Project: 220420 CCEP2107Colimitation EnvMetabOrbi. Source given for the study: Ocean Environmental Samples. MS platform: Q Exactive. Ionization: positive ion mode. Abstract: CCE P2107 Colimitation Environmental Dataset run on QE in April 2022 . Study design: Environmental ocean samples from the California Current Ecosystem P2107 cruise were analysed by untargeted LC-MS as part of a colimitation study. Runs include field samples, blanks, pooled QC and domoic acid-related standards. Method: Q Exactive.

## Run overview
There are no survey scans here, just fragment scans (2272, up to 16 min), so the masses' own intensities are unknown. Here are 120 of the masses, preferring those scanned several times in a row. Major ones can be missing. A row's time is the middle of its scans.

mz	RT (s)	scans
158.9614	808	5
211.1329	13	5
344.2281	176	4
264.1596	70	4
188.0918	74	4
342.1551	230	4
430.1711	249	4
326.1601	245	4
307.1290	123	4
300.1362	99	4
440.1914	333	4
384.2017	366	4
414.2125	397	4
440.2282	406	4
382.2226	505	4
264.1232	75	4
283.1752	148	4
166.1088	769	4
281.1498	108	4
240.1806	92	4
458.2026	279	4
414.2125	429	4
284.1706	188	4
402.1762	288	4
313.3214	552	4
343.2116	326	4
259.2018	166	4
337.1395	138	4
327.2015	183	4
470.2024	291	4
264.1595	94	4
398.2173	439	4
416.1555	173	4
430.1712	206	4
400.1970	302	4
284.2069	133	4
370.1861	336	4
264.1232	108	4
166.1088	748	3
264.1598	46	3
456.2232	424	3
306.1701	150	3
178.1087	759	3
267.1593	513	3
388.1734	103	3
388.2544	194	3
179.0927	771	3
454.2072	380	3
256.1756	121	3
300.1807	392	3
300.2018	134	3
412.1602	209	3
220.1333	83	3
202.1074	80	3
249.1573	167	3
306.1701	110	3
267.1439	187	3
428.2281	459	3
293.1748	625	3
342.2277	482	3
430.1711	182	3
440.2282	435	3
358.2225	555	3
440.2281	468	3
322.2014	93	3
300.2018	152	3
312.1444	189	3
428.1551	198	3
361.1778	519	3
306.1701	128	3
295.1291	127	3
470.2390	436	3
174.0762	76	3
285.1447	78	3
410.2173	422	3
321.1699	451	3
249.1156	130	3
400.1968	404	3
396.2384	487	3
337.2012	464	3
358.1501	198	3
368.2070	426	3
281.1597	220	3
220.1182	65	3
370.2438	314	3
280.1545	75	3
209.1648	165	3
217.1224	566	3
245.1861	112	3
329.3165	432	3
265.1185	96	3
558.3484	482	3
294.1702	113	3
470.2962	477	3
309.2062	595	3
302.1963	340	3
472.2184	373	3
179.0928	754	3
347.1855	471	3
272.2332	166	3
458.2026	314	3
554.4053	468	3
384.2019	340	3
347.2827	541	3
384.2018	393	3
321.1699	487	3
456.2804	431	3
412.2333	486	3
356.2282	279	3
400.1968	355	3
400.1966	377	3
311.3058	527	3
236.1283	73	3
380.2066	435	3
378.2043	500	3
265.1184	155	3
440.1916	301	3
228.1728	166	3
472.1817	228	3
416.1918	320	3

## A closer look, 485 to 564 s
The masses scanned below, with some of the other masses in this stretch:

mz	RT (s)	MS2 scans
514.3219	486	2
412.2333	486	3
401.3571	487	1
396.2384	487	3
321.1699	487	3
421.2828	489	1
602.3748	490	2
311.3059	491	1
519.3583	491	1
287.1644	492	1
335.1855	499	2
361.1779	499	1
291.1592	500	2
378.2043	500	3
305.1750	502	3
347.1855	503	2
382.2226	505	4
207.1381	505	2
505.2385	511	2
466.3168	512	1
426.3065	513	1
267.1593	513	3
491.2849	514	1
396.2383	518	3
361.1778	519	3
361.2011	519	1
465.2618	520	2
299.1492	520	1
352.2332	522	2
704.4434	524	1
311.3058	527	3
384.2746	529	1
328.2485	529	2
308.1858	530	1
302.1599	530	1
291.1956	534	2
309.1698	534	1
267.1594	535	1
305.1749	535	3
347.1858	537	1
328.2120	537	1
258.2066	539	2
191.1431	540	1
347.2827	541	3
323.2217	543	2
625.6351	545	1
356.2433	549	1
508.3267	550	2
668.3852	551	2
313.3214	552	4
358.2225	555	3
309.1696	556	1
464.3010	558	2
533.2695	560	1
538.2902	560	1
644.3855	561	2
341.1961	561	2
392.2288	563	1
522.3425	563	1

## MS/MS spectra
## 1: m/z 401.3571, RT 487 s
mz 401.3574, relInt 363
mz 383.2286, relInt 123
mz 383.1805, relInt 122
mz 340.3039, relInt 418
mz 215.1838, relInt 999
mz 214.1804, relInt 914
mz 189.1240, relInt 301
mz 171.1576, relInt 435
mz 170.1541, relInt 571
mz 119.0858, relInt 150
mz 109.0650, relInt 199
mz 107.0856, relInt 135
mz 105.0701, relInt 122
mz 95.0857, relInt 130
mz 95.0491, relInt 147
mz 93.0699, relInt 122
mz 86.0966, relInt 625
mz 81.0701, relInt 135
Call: Ion formula probably C22H46N3O3+. What was isolated is the M+1 isotope of that ion.

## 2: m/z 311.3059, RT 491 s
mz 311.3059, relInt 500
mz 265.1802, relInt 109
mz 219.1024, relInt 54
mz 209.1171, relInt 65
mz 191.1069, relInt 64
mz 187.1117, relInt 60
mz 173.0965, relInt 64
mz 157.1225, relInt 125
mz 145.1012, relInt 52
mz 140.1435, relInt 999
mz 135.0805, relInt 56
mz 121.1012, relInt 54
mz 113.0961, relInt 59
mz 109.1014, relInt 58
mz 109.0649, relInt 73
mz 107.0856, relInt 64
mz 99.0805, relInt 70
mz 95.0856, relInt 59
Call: Ion C19H39N2O+, likely [M+H]+ of C19H38N2O; structure open.
Fragment ions: 95.0856: C7H11+; 99.0805: C6H11O+; 107.0856: C8H11+; 109.0649: C7H9O+; 109.1014: C8H13+; 113.0961: C7H13O+; 121.1012: C9H13+; 135.0805: C9H11O+; 140.1435: C9H18N+; 145.1012: C11H13+; 311.3059: precursor

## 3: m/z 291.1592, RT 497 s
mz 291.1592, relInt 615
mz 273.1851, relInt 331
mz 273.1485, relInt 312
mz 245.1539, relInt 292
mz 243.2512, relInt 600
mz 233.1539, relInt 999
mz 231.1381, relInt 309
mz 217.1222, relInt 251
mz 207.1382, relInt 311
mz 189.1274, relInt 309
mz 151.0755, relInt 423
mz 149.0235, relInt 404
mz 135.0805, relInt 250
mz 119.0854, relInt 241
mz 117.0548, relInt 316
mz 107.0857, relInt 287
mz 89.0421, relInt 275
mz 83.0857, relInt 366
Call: Ion formula C17H23O4+; adduct and structure open. This scan alone may not settle the call.
Fragment ions: 83.0857: C6H11+; 107.0857: C8H11+; 117.0548: C5H9O3+; 119.0854: C9H11+; 135.0805: C9H11O+; 149.0235: C8H5O3+; 151.0755: C9H11O2+; 189.1274: C13H17O+; 207.1382: C13H19O2+ (C4H4O2 lost); 217.1222: C14H17O2+ (C3H6O2 lost); 231.1381: C15H19O2+ (C2H4O2 lost); 233.1539: C15H21O2+ (C2H2O2 lost); 245.1539: C16H21O2+ (CH2O2 lost); 273.1485: C17H21O3+ (H2O lost); 291.1592: precursor

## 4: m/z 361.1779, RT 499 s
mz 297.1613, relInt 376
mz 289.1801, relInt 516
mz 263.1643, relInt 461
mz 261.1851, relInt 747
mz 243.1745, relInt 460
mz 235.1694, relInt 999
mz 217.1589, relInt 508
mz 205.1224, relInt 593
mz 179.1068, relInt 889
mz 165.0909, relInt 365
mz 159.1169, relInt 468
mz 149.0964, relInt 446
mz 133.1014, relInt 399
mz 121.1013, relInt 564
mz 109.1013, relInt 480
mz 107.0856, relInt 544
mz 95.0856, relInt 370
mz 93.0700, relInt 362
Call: Ion formula probably C18H30ClO5+. This ion alone may not settle the call.
Fragment ions: 93.0700: C7H9+; 95.0856: C7H11+; 107.0856: C8H11+; 109.1013: C8H13+; 121.1013: C9H13+; 133.1014: C10H13+; 149.0964: C10H13O+; 159.1169: C12H15+; 165.0909: C10H13O2+; 179.1068: C11H15O2+; 217.1589: C15H21O+; 235.1694: C15H23O2+; 243.1745: C17H23O+; 261.1851: C17H25O2+; 263.1643: C16H23O3+; 289.1801: C18H25O3+; 297.1613: C17H26ClO2+ (CH2O2 + H2O lost)

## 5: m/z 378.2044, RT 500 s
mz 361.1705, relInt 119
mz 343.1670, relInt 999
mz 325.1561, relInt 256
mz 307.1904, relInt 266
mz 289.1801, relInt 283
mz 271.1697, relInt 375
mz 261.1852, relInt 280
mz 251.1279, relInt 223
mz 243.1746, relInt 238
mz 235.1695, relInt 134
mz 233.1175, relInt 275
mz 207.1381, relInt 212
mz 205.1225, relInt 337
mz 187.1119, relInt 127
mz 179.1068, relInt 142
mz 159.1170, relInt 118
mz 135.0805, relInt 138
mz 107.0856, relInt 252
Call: Ion formula probably C18H33ClNO5+.
Fragment ions: 107.0856: C8H11+; 135.0805: C9H11O+; 159.1170: C12H15+; 179.1068: C11H15O2+; 187.1119: C13H15O+; 205.1225: C13H17O2+; 207.1381: C13H19O2+; 235.1695: C15H23O2+; 243.1746: C17H23O+; 261.1852: C17H25O2+; 325.1561: C18H26ClO3+ (2 H2O + NH3 lost); 343.1670: C18H28ClO4+ (H2O + NH3 lost)

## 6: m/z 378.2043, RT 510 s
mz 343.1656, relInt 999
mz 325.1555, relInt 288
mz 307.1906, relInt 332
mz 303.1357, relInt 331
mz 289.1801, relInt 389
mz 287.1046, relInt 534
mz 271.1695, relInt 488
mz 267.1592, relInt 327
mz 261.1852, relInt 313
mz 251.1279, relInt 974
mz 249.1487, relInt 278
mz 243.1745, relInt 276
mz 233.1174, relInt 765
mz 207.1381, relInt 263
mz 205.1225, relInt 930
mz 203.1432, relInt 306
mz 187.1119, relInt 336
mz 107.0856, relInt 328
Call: Ion formula probably C18H33ClNO5+.
Fragment ions: 107.0856: C8H11+; 187.1119: C13H15O+; 203.1432: C14H19O+; 205.1225: C13H17O2+; 207.1381: C13H19O2+; 243.1745: C17H23O+; 249.1487: C15H21O3+; 261.1852: C17H25O2+; 267.1592: C15H23O4+; 303.1357: C15H24ClO4+ (C3H9NO lost)

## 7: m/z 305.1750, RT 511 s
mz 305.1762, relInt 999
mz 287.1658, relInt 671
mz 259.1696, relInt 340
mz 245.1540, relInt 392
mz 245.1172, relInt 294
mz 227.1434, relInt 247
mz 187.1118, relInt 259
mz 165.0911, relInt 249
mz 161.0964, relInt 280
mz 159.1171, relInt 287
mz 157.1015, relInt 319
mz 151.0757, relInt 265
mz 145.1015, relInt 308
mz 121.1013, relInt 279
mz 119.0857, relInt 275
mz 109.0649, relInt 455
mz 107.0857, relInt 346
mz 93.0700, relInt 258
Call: Ion formula C18H25O4+; adduct and structure open.
Fragment ions: 93.0700: C7H9+; 107.0857: C8H11+; 109.0649: C7H9O+; 119.0857: C9H11+; 121.1013: C9H13+; 145.1015: C11H13+; 151.0757: C9H11O2+; 157.1015: C12H13+; 159.1171: C12H15+; 161.0964: C11H13O+; 165.0911: C10H13O2+; 187.1118: C13H15O+; 227.1434: C16H19O+ (C2H6O3 lost); 245.1172: C15H17O3+ (C3H8O lost); 245.1540: C16H21O2+ (C2H4O2 lost); 259.1696: C17H23O2+ (CH2O2 lost); 305.1762: precursor

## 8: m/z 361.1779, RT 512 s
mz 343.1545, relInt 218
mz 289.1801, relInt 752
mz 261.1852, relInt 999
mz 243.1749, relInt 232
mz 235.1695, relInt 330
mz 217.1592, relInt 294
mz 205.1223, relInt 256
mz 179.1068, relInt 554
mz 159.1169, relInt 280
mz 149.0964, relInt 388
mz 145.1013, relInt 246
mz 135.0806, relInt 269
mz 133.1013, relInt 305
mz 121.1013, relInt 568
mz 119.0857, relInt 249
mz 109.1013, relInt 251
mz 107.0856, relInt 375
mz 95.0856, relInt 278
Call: Ion formula probably C18H30ClO5+. This ion alone may not settle the call.
Fragment ions: 95.0856: C7H11+; 107.0856: C8H11+; 109.1013: C8H13+; 119.0857: C9H11+; 121.1013: C9H13+; 133.1013: C10H13+; 135.0806: C9H11O+; 145.1013: C11H13+; 149.0964: C10H13O+; 159.1169: C12H15+; 179.1068: C11H15O2+; 217.1592: C15H21O+; 235.1695: C15H23O2+; 243.1749: C17H23O+; 261.1852: C17H25O2+; 289.1801: C18H25O3+

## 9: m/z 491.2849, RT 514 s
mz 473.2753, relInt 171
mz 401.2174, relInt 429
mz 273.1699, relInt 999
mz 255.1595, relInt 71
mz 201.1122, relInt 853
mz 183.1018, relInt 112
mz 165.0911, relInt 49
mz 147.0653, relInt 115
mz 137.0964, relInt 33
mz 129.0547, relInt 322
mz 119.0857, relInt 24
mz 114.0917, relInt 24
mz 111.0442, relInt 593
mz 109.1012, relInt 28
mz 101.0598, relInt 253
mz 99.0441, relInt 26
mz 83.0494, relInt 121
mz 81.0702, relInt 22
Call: Ion C24H43O10+, likely [M+H]+ of C24H42O10; structure open. Likely class: Carboxylic acids and derivatives.
Structure candidates for C24H42O10 [M+H]+, most likely first: O=C(CCCCC(=O)OCCCCOC(=O)CCCCC(=O)OCCCCO)OCCCCO (0.44); none of these (0.56)
Fragment ions: 83.0494: C5H7O+; 101.0598: C5H9O2+; 111.0442: C6H7O2+; 129.0547: C6H9O3+; 147.0653: C6H11O4+; 165.0911: C10H13O2+; 183.1018: C10H15O3+; 201.1122: C10H17O4+; 255.1595: C14H23O4+; 273.1699: C14H25O5+; 401.2174: C20H33O8+ (C4H10O2 lost); 473.2753: C24H41O9+ (H2O lost)

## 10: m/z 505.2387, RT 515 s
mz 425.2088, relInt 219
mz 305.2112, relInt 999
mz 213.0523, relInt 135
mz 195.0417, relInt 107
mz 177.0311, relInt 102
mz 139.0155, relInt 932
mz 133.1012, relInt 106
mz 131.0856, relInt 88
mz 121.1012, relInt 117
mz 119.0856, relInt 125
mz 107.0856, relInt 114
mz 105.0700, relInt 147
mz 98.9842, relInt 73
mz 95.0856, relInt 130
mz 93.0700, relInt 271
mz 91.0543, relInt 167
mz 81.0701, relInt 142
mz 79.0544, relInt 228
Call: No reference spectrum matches. No confident formula. Small ions: 133.1012 C10H13+, 131.0856 C10H11+, 121.1012 C9H13+, 119.0856 C9H11+, 107.0856 C8H11+, 105.0700 C8H9+, 95.0856 C7H11+, 93.0700 C7H9+, 91.0543 C7H7+, 81.0701 C6H9+, 79.0544 C6H7+.

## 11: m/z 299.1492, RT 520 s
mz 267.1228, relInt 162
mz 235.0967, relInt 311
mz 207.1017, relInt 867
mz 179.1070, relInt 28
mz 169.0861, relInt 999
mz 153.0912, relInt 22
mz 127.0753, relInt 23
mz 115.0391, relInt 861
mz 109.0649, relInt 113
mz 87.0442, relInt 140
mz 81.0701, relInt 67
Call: Ion C15H23O6+, likely [M+H]+ of C15H22O6; structure open.
Fragment ions: 81.0701: C6H9+; 87.0442: C4H7O2+; 109.0649: C7H9O+; 115.0391: C5H7O3+; 169.0861: C9H13O3+; 207.1017: C12H15O3+ (C3H8O3 lost); 235.0967: C13H15O4+; 267.1228: C14H19O5+ (CH4O lost)

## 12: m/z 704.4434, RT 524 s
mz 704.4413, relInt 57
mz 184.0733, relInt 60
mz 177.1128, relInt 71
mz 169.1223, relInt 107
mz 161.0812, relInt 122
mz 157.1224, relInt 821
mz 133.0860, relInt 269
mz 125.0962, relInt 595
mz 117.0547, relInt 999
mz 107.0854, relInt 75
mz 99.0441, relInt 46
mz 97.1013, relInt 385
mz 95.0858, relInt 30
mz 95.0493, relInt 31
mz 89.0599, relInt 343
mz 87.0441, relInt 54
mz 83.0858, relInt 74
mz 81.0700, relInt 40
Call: Ion C32H66NO15+, likely [M+NH4]+ of C32H62O15; structure open.
Fragment ions: 83.0858: C6H11+; 87.0441: C4H7O2+; 89.0599: C4H9O2+; 97.1013: C7H13+; 99.0441: C5H7O2+; 107.0854: C8H11+; 117.0547: C5H9O3+; 125.0962: C8H13O+; 133.0860: C6H13O3+; 157.1224: C9H17O2+; 161.0812: C7H13O4+; 169.1223: C10H17O2+; 177.1128: C8H17O4+; 704.4413: precursor

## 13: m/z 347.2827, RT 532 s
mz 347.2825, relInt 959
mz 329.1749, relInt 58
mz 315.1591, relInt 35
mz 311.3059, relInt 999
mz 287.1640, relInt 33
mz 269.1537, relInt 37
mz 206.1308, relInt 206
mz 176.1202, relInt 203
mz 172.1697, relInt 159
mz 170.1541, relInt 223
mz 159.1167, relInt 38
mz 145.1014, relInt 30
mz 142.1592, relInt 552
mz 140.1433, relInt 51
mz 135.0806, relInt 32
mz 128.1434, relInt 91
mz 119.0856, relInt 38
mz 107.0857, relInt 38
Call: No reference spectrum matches. No confident formula. Precursor loses HCl to 311.3059. Small ions: 172.1697 C10H22NO+, 170.1541 C10H20NO+, 142.1592 C9H20N+, 140.1433 C9H18N+, 128.1434 C8H18N+.

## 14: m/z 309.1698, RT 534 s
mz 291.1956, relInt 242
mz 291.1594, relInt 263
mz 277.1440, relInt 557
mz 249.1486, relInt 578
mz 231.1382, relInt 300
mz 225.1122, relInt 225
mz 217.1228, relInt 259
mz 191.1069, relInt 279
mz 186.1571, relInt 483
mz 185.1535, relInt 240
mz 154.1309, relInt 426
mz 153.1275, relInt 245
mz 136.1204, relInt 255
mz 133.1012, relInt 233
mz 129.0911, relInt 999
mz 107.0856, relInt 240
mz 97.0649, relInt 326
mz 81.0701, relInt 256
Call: Ion formula C17H25O5+; adduct and structure open.
Fragment ions: 81.0701: C6H9+; 97.0649: C6H9O+; 107.0856: C8H11+; 129.0911: C7H13O2+; 133.1012: C10H13+; 153.1275: C10H17O+; 185.1535: C11H21O2+; 191.1069: C12H15O2+; 217.1228: C14H17O2+ (C3H8O3 lost); 225.1122: C12H17O4+ (C5H8O lost); 231.1382: C15H19O2+ (C2H6O3 lost); 249.1486: C15H21O3+ (C2H4O2 lost); 277.1440: C16H21O4+ (CH4O lost); 291.1594: C17H23O4+ (H2O lost)

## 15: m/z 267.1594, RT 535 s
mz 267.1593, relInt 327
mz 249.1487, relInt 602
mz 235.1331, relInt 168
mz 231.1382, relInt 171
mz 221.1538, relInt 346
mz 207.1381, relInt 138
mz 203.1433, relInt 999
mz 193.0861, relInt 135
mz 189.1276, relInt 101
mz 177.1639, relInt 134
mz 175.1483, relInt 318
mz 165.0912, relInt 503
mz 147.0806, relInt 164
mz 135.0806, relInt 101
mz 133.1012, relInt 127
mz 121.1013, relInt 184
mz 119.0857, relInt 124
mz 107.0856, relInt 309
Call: Ion formula C15H23O4+; adduct and structure open.
Fragment ions: 107.0856: C8H11+; 119.0857: C9H11+; 121.1013: C9H13+; 133.1012: C10H13+; 135.0806: C9H11O+; 147.0806: C10H11O+; 165.0912: C10H13O2+; 175.1483: C13H19+ (C2H4O4 lost); 177.1639: C13H21+ (C2H2O4 lost); 189.1276: C13H17O+ (C2H6O3 lost); 193.0861: C11H13O3+ (C4H10O lost); 203.1433: C14H19O+ (CH2O2 + H2O lost); 207.1381: C13H19O2+ (C2H4O2 lost); 221.1538: C14H21O2+ (CH2O2 lost); 231.1382: C15H19O2+ (2 H2O lost); 235.1331: C14H19O3+ (CH4O lost); 249.1487: C15H21O3+ (H2O lost); 267.1593: precursor

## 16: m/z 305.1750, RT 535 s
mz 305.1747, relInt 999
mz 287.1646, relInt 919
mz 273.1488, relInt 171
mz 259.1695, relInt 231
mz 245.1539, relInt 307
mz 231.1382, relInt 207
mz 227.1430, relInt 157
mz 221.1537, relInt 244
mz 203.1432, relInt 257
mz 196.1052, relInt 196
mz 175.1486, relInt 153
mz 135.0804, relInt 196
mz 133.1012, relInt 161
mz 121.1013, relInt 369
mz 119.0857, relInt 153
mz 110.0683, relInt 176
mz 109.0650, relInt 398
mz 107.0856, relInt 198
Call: Ion formula C18H25O4+; adduct and structure open.
Fragment ions: 107.0856: C8H11+; 109.0650: C7H9O+; 119.0857: C9H11+; 121.1013: C9H13+; 133.1012: C10H13+; 135.0804: C9H11O+; 175.1486: C13H19+; 203.1432: C14H19O+; 221.1537: C14H21O2+ (C4H4O2 lost); 227.1430: C16H19O+ (C2H6O3 lost); 231.1382: C15H19O2+ (C3H6O2 lost); 245.1539: C16H21O2+ (C2H4O2 lost); 259.1695: C17H23O2+ (CH2O2 lost); 273.1488: C17H21O3+ (CH4O lost); 287.1646: C18H23O3+ (H2O lost); 305.1747: precursor

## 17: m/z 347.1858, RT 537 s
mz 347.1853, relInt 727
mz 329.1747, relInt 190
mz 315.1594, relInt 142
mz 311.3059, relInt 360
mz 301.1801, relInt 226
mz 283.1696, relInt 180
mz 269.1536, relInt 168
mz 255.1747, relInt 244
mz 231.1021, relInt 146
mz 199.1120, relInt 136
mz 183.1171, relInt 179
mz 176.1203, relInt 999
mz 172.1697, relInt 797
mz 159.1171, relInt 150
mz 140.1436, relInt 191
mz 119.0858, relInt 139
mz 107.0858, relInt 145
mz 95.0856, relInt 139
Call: Ion formula C20H27O5+; adduct and structure open.
Fragment ions: 95.0856: C7H11+; 107.0858: C8H11+; 119.0858: C9H11+; 159.1171: C12H15+; 176.1203: C12H16O+•; 183.1171: C14H15+; 199.1120: C14H15O+; 231.1021: C14H15O3+; 255.1747: C18H23O+ (C2H4O4 lost); 269.1536: C18H21O2+ (C2H6O3 lost); 283.1696: C19H23O2+ (CH2O2 + H2O lost); 301.1801: C19H25O3+ (CH2O2 lost); 315.1594: C19H23O4+ (CH4O lost); 329.1747: C20H25O4+ (H2O lost); 347.1853: precursor

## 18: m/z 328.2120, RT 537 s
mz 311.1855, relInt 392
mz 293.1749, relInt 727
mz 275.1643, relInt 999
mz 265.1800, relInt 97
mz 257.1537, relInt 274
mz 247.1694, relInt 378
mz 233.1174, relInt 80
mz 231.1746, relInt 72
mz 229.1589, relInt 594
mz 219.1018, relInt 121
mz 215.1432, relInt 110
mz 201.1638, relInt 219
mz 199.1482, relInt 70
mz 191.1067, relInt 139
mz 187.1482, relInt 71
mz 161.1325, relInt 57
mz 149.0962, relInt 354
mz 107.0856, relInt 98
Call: Level 3: related to the [M+NH4]+ ion of Isolactarorufin, CC1(C)CC2C(C1)C(C)(O)C13CC1(COC3=O)C2O, with +C2H4O (+44.0262 Da). That gives C17H26O5 ([M+NH4]+). Treat the relationship as a lead only.
Fragment ions: 107.0856: C8H11+; 149.0962: C10H13O+; 161.1325: C12H17+; 215.1432: C15H19O+; 229.1589: C16H21O+; 247.1694: C16H23O2+; 257.1537: C17H21O2+; 265.1800: C16H25O3+ (CH5NO2 lost); 275.1643: C17H23O3+ (2 H2O + NH3 lost); 293.1749: C17H25O4+ (H2O + NH3 lost); 311.1855: C17H27O5+ (NH3 lost)

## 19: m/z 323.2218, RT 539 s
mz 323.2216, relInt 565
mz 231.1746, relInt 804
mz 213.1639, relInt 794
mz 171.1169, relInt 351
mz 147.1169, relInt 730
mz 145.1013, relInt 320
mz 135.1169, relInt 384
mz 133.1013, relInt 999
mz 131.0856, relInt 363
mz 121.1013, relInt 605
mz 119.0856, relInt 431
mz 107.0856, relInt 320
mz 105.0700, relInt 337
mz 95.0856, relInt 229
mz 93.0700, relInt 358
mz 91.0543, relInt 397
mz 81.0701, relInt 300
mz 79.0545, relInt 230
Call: Ion formula C19H31O4+; adduct and structure open.
Fragment ions: 79.0545: C6H7+; 81.0701: C6H9+; 91.0543: C7H7+; 93.0700: C7H9+; 95.0856: C7H11+; 105.0700: C8H9+; 107.0856: C8H11+; 119.0856: C9H11+; 121.1013: C9H13+; 131.0856: C10H11+; 133.1013: C10H13+; 135.1169: C10H15+; 145.1013: C11H13+; 147.1169: C11H15+; 171.1169: C13H15+; 213.1639: C16H21+; 231.1746: C16H23O+ (C3H8O3 lost); 323.2216: precursor

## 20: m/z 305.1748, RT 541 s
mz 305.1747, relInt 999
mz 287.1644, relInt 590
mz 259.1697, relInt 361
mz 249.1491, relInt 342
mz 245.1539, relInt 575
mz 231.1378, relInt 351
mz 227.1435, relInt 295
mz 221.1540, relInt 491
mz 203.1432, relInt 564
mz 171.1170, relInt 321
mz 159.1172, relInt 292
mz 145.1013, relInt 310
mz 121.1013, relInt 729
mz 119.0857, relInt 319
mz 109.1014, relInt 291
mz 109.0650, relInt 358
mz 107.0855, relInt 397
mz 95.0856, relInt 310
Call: Ion formula C18H25O4+; adduct and structure open.
Fragment ions: 95.0856: C7H11+; 107.0855: C8H11+; 109.0650: C7H9O+; 109.1014: C8H13+; 119.0857: C9H11+; 121.1013: C9H13+; 145.1013: C11H13+; 159.1172: C12H15+; 171.1170: C13H15+; 203.1432: C14H19O+; 221.1540: C14H21O2+ (C4H4O2 lost); 227.1435: C16H19O+ (C2H6O3 lost); 231.1378: C15H19O2+ (C3H6O2 lost); 245.1539: C16H21O2+ (C2H4O2 lost); 249.1491: C15H21O3+ (C3H4O lost); 259.1697: C17H23O2+ (CH2O2 lost); 287.1644: C18H23O3+ (H2O lost); 305.1747: precursor

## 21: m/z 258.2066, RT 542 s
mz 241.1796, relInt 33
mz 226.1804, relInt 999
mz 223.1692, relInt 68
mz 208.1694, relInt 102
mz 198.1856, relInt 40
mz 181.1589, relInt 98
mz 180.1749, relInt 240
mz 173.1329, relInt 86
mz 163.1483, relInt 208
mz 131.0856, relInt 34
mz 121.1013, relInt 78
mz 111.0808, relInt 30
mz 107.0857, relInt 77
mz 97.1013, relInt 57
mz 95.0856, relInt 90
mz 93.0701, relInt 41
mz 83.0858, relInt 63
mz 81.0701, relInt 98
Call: Ion formula C14H28NO3+; adduct and structure open.
Fragment ions: 81.0701: C6H9+; 83.0858: C6H11+; 93.0701: C7H9+; 95.0856: C7H11+; 97.1013: C7H13+; 107.0857: C8H11+; 121.1013: C9H13+; 163.1483: C12H19+; 173.1329: C13H17+; 180.1749: C12H22N+ (C2H6O3 lost); 181.1589: C12H21O+ (C2H7NO2 lost); 208.1694: C13H22NO+; 223.1692: C14H23O2+ (H2O + NH3 lost); 226.1804: C13H24NO2+ (CH4O lost)

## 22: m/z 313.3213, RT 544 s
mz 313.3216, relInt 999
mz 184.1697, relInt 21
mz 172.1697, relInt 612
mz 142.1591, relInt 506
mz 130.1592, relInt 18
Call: Ion C19H41N2O+, likely [M+H]+ of C19H40N2O; structure open. Likely class: Carboxylic acids and derivatives.
Structure candidates for C19H40N2O [M+H]+, most likely first: CCCCCCCCNCCC(=O)NCCCCCCCC (in silico) (0.10); none of these (0.90)
Fragment ions: 142.1591: C9H20N+; 172.1697: C10H22NO+; 313.3216: precursor

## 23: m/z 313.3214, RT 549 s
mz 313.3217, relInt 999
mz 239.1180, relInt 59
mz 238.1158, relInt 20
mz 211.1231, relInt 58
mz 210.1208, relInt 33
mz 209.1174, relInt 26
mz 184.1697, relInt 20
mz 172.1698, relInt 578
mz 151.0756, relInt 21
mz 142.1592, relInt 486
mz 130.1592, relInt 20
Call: Ion C19H41N2O+, likely [M+H]+ of C19H40N2O; structure open.
Structure candidates for C19H40N2O [M+H]+, most likely first: CCCCCCCCNCCC(=O)NCCCCCCCC (in silico) (0.10); none of these (0.90)
Fragment ions: 142.1592: C9H20N+; 172.1698: C10H22NO+; 313.3217: precursor

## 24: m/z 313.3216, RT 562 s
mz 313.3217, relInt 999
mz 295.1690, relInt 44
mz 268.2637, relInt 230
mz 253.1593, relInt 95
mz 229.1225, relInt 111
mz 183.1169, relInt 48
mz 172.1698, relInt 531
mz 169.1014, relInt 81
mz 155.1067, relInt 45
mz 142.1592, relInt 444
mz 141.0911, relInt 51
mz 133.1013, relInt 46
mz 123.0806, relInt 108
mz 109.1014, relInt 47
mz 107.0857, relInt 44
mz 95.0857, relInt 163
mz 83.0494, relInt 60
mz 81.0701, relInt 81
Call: Ion C19H41N2O+, likely [M+H]+ of C19H40N2O; structure open.
Fragment ions: 81.0701: C6H9+; 83.0494: C5H7O+; 95.0857: C7H11+; 107.0857: C8H11+; 109.1014: C8H13+; 123.0806: C8H11O+; 133.1013: C10H13+; 142.1592: C9H20N+; 172.1698: C10H22NO+; 268.2637: C17H34NO+ (C2H7N lost); 313.3217: precursor

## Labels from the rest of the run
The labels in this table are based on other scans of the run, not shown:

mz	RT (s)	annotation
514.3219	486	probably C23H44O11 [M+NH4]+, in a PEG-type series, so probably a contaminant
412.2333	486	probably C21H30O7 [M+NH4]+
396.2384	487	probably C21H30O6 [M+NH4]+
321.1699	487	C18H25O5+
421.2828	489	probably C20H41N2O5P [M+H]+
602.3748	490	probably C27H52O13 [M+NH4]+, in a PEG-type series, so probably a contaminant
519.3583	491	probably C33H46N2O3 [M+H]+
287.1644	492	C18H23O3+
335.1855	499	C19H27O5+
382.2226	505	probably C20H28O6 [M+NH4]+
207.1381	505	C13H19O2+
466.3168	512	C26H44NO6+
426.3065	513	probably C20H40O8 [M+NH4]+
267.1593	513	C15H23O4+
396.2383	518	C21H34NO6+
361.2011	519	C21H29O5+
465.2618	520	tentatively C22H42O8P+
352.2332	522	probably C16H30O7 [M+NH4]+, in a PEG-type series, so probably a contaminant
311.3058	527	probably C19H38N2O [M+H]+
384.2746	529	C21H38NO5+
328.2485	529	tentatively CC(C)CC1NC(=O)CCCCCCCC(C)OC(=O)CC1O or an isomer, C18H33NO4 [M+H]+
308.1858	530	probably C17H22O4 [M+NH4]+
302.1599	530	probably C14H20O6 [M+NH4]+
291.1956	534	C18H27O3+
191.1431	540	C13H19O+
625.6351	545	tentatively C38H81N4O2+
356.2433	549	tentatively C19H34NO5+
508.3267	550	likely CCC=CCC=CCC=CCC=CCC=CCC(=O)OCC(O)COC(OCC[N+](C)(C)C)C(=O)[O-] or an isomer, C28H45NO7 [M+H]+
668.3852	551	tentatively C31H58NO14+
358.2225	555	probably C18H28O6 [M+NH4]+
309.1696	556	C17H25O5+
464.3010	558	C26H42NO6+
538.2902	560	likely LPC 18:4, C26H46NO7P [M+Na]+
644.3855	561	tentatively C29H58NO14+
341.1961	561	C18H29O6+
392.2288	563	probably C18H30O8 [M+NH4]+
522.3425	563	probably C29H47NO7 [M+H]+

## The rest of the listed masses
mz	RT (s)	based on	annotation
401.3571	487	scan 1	perhaps an isotope peak of C22H46N3O3+
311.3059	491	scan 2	probably C19H38N2O [M+H]+
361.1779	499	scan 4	tentatively C18H30ClO5+
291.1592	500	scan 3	probably C17H23O4+
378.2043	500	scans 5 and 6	tentatively C18H33ClNO5+
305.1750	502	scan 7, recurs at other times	C18H25O4+ (perhaps background, or a peak's tail)
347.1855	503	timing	probably [M+H-H2O]+ of the molecule that gives 382.2226 (C20H28O6)
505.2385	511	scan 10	unassigned
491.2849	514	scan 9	probably C24H42O10 [M+H]+
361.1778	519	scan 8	tentatively C18H30ClO5+
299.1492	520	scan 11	probably C15H22O6 [M+H]+
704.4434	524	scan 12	probably C32H62O15 [M+NH4]+, in a PEG-type series, so probably a contaminant
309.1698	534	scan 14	C17H25O5+
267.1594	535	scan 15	C15H23O4+
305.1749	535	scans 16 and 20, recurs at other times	C18H25O4+ (perhaps background, or a peak's tail)
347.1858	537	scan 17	C20H27O5+
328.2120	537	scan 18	probably C17H26O5 [M+NH4]+
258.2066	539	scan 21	C14H28NO3+
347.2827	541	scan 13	unassigned
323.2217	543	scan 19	C19H31O4+
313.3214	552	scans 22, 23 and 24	probably C19H40N2O [M+H]+
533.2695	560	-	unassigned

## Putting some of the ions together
- At 505 s, 2 masses probably come from one molecule, C20H28O6: 382.2226 [M+NH4]+ and 347.1855 [M+H-H2O]+.